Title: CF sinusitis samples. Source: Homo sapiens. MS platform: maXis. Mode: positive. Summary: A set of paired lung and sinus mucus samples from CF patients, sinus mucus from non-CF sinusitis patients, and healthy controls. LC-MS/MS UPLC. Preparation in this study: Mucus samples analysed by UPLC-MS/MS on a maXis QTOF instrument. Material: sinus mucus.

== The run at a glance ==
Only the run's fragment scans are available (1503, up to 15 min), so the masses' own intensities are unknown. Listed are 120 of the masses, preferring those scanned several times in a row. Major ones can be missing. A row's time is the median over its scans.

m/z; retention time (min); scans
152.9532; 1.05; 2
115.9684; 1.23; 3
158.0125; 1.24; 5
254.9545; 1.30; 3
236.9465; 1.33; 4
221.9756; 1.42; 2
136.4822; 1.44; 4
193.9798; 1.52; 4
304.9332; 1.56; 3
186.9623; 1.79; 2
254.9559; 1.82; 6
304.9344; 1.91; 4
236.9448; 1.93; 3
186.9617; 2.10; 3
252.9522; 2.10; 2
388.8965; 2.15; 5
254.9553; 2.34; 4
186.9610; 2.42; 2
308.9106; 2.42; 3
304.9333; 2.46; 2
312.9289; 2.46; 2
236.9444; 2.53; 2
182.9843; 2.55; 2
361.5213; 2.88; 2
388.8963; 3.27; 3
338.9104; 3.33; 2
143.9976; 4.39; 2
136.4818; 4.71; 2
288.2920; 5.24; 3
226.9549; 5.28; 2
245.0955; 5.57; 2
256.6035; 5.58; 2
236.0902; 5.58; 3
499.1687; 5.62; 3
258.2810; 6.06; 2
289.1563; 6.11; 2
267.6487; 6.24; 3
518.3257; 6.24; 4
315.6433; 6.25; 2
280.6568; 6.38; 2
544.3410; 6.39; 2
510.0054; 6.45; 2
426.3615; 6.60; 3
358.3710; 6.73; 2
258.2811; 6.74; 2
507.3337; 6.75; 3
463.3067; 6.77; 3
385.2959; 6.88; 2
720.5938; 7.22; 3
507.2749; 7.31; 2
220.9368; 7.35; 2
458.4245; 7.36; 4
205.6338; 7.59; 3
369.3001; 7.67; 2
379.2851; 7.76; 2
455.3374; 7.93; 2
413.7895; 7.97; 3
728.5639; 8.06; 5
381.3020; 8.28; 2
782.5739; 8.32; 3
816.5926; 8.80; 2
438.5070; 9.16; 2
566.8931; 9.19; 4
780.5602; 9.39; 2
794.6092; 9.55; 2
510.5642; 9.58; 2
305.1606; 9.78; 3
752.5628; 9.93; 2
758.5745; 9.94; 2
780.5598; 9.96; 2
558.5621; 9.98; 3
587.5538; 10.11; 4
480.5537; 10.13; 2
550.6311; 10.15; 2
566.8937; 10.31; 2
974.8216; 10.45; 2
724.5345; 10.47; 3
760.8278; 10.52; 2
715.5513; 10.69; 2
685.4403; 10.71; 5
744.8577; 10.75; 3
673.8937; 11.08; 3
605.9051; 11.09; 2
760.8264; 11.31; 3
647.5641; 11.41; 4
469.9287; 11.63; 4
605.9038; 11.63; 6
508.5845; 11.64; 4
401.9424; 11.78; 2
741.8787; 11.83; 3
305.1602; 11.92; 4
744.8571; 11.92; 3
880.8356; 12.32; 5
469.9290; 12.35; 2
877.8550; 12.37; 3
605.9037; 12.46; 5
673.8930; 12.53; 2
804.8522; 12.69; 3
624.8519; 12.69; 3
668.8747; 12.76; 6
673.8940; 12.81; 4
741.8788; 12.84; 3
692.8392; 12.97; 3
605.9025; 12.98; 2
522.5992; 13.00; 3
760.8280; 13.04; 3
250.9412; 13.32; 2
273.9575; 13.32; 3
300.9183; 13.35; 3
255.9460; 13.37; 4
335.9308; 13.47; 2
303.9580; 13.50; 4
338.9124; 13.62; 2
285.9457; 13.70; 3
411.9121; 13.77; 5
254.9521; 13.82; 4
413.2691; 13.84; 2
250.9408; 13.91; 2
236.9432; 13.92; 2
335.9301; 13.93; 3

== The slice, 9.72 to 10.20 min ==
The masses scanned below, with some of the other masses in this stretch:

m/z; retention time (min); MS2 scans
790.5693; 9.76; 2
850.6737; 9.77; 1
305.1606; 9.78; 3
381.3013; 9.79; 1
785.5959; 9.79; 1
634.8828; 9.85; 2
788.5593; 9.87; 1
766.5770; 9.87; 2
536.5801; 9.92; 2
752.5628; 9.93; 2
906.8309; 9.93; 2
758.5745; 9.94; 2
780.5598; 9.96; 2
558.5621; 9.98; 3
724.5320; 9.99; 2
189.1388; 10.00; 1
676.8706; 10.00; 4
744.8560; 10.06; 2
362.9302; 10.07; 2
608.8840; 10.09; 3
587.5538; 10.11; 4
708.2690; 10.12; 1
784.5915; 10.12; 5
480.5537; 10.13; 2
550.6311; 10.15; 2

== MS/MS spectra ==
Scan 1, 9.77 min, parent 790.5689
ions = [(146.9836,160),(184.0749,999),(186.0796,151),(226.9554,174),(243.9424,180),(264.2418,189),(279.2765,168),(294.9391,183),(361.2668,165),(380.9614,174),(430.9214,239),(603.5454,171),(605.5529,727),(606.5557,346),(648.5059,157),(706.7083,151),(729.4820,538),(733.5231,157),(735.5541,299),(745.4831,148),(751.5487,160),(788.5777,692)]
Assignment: No confident formula. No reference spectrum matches.

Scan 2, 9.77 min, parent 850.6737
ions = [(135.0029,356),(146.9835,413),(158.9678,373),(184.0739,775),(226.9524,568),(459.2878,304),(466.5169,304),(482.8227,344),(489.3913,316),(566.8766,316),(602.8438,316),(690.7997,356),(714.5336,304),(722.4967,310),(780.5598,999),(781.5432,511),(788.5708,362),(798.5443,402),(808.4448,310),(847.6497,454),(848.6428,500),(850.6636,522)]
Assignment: Best ion formula, uncertain: C50H93NO7P+. Some main peaks are unassigned, so the spectrum may be mixed.

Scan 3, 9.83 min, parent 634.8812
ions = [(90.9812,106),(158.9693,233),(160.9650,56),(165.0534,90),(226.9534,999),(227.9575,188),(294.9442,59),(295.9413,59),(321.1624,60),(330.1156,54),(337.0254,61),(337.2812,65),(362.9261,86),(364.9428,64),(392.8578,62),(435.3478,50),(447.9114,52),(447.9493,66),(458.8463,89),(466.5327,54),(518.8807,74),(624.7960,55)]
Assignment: Likely salt cluster ion.

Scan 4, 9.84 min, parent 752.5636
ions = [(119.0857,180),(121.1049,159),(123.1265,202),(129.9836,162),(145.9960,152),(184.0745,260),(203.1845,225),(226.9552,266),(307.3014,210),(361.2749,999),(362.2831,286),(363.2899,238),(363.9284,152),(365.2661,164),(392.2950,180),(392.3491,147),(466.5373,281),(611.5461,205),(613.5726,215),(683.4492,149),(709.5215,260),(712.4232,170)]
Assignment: Composition C43H79NO7P+; not identified further.

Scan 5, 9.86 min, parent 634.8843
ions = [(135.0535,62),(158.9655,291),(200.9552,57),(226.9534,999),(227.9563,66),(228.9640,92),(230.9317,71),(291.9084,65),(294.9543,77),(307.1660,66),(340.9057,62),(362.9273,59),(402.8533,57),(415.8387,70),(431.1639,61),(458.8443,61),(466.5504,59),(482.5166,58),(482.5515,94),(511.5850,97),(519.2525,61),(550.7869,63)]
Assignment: Likely inorganic or metal-containing ion.

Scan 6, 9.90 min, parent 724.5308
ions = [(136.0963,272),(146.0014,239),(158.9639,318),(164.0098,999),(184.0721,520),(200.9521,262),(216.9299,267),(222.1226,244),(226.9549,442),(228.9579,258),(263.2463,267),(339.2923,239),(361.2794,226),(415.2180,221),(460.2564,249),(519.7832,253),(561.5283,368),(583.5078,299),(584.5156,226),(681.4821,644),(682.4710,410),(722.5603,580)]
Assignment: Best ion formula, uncertain: C39H76NNaO7P+.

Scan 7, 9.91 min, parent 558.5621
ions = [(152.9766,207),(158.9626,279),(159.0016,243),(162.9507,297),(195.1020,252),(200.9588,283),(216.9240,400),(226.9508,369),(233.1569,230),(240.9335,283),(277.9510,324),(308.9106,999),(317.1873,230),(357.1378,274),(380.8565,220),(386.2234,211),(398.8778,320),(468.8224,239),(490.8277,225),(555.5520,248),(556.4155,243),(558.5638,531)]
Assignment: Likely inorganic or metal-containing ion.

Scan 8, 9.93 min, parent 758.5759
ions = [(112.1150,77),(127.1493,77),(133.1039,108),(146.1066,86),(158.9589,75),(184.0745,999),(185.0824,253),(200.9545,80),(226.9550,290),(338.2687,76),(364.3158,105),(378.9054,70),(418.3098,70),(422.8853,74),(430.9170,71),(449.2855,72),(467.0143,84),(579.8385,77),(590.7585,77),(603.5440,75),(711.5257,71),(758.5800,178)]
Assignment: C42H81NO8P+; most likely C42H80NO8P as [M+H]+. No structure assigned. Likely class: Glycerophospholipids.
Peak assignments: 127.1493: C9H19+ | 184.0745: C5H15NO4P+ | 185.0824: C9H13O4+ | 418.3098: C22H45NO4P+ | 758.5800: C42H81NO8P+ precursor

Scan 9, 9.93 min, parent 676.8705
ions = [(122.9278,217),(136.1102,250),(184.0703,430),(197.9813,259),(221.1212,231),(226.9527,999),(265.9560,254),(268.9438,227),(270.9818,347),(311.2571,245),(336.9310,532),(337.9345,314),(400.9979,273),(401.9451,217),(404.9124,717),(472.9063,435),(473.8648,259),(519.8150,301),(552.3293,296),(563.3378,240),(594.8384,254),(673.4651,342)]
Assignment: Likely inorganic or metal-containing ion.

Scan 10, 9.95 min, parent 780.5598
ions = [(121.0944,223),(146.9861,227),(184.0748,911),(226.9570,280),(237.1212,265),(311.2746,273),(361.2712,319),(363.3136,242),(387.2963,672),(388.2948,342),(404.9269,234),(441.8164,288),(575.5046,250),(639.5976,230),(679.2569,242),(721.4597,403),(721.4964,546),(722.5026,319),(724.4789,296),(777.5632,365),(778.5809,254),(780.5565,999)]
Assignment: Composition C42H80NNaO8P+; not identified further. This ion alone may not settle the call.

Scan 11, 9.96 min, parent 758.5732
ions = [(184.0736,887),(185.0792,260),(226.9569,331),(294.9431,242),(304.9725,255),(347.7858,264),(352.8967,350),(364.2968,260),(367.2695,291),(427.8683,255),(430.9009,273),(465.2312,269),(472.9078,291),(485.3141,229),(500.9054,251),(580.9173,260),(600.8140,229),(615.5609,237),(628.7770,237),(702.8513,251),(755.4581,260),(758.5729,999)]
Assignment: phosphatidylcholine; PC 34:2; C42H80NO8P; [M+H]+.
Peak assignments: 184.0736: C5H15NO4P+ | 758.5729: C42H81NO8P+ precursor

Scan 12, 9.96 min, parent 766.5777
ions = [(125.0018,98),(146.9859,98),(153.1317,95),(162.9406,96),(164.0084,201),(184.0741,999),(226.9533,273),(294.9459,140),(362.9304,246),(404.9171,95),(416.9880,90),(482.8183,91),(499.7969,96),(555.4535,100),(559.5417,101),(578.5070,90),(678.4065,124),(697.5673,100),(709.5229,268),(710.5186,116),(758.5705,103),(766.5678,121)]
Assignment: Best ion formula, uncertain: C44H81NO7P+.

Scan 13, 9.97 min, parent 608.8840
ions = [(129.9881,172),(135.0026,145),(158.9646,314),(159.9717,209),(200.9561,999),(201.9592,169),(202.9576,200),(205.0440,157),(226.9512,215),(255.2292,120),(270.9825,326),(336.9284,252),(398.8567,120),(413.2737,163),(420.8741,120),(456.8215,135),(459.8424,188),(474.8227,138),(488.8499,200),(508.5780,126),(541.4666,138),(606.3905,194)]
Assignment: Likely inorganic or metal-containing ion.

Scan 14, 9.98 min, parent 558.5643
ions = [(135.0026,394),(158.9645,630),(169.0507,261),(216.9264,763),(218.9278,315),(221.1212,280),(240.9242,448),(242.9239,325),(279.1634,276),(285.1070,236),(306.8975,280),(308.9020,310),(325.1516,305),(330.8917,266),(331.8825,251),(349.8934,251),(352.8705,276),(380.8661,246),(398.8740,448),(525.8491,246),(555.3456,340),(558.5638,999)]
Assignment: Likely inorganic or metal-containing ion.

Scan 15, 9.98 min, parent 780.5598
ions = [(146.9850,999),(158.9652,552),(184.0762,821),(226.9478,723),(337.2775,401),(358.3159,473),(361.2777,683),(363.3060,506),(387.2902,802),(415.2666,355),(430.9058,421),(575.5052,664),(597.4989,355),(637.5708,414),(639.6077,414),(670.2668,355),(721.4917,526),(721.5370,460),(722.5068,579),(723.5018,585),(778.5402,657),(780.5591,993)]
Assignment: Composition C42H80NNaO8P+; not identified further. This ion alone may not settle the call.

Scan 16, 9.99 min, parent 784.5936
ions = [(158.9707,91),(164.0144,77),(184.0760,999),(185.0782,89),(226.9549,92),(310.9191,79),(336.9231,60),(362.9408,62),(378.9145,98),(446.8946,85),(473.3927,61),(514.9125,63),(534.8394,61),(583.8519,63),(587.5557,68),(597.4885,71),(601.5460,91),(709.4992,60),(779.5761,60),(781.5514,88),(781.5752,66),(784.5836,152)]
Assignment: Best ion formula, uncertain: C44H83NO8P+.
Peak assignments: 158.9707: CH4O7P+ | 184.0760: C12H10NO+ | 597.4885: C32H70O7P+ | 784.5836: C44H83NO8P+ precursor

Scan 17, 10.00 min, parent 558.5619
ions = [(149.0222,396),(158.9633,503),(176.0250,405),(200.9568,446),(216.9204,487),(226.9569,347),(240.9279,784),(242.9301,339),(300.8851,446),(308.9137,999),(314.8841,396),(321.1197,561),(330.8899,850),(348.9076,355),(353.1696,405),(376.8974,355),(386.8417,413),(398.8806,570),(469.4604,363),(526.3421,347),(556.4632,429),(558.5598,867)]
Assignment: Likely inorganic or metal-containing ion.

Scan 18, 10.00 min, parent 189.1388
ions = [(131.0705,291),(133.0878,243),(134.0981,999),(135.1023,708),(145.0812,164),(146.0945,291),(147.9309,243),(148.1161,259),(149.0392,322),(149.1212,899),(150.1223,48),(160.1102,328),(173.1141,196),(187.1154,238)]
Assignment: Best ion formula, uncertain: C12H17N2+. A better scan would help confirm this. Some main peaks are unassigned, so the spectrum may be mixed.

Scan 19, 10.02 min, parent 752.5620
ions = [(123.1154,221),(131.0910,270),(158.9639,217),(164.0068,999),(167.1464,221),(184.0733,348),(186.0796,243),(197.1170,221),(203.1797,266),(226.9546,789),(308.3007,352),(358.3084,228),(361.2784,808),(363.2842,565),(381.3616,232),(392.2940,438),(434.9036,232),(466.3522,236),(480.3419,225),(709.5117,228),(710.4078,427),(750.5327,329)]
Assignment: Best ion formula, uncertain: C41H80NNaO7P+.

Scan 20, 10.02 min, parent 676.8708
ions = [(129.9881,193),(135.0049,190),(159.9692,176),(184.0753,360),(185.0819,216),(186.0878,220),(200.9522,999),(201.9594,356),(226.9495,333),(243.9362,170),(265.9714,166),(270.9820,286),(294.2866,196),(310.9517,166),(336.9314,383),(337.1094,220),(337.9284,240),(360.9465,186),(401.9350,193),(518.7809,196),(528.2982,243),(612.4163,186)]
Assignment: Likely inorganic or metal-containing ion.

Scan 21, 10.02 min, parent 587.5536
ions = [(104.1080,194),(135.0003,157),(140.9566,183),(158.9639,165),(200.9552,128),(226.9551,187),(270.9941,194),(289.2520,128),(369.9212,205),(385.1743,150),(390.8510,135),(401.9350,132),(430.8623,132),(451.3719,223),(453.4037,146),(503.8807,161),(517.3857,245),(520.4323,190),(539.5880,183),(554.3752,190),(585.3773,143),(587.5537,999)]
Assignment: No confident formula. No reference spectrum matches.

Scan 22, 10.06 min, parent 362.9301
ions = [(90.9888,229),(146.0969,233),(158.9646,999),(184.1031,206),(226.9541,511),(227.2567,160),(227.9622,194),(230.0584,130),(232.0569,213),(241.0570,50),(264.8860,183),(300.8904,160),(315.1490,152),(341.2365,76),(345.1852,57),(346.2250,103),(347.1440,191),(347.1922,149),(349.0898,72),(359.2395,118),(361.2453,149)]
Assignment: Likely salt cluster ion. A better scan would help confirm this.

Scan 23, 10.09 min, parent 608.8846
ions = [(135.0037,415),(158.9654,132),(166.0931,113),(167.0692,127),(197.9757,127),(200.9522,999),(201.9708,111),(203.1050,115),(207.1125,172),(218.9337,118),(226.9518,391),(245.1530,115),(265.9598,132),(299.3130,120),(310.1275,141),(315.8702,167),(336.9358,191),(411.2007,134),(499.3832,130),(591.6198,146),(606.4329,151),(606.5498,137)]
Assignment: Likely inorganic or metal-containing ion.

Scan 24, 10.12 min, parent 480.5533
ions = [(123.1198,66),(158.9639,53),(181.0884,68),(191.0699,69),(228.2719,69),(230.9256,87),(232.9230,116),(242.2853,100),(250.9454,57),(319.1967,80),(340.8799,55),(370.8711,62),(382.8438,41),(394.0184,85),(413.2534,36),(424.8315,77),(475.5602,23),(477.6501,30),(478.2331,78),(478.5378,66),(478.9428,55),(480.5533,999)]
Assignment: Best ion formula, uncertain: C33H70N+. A better scan would help confirm this.

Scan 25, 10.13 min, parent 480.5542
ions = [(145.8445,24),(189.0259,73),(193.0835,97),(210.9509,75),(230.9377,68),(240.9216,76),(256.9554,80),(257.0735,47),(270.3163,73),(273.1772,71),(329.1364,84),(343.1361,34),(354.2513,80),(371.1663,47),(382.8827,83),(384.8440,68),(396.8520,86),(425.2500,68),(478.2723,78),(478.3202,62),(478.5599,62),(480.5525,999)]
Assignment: Best ion formula, uncertain: C33H70N+. A better scan would help confirm this.

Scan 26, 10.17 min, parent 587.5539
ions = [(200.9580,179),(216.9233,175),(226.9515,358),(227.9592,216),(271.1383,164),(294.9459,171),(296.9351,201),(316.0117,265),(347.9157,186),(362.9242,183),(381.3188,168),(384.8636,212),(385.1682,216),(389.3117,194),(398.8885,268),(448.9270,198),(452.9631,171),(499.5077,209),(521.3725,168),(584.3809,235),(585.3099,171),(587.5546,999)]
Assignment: Likely inorganic or metal-containing ion.

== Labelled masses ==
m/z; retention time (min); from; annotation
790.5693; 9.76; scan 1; unknown
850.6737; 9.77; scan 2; tentatively C50H93NO7P+ (the spectrum may be mixed)
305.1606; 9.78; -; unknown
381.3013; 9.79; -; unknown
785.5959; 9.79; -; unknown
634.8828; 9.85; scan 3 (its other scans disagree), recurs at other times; probably a salt cluster ion (perhaps background, or a peak's tail)
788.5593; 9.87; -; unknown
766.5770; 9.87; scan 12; tentatively C44H81NO7P+
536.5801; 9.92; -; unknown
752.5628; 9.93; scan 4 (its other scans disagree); probably C43H79NO7P+
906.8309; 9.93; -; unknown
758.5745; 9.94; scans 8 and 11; PC 34:2, C42H80NO8P [M+H]+
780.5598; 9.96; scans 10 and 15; probably C42H80NNaO8P+
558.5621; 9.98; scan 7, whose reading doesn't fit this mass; unknown
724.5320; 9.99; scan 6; tentatively C39H76NNaO7P+
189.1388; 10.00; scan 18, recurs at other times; tentatively C12H17N2+ (the spectrum may be mixed) (perhaps background, or a peak's tail)
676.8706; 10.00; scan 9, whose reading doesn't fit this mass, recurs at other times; unknown (perhaps background, or a peak's tail)
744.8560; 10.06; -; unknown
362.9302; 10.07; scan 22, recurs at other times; probably a salt cluster ion (perhaps background, or a peak's tail)
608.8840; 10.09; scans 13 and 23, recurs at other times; probably an inorganic or metal-containing ion (perhaps background, or a peak's tail)
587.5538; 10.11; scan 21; unknown
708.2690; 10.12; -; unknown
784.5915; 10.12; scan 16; tentatively C44H83NO8P+
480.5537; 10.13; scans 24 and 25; tentatively C33H70N+
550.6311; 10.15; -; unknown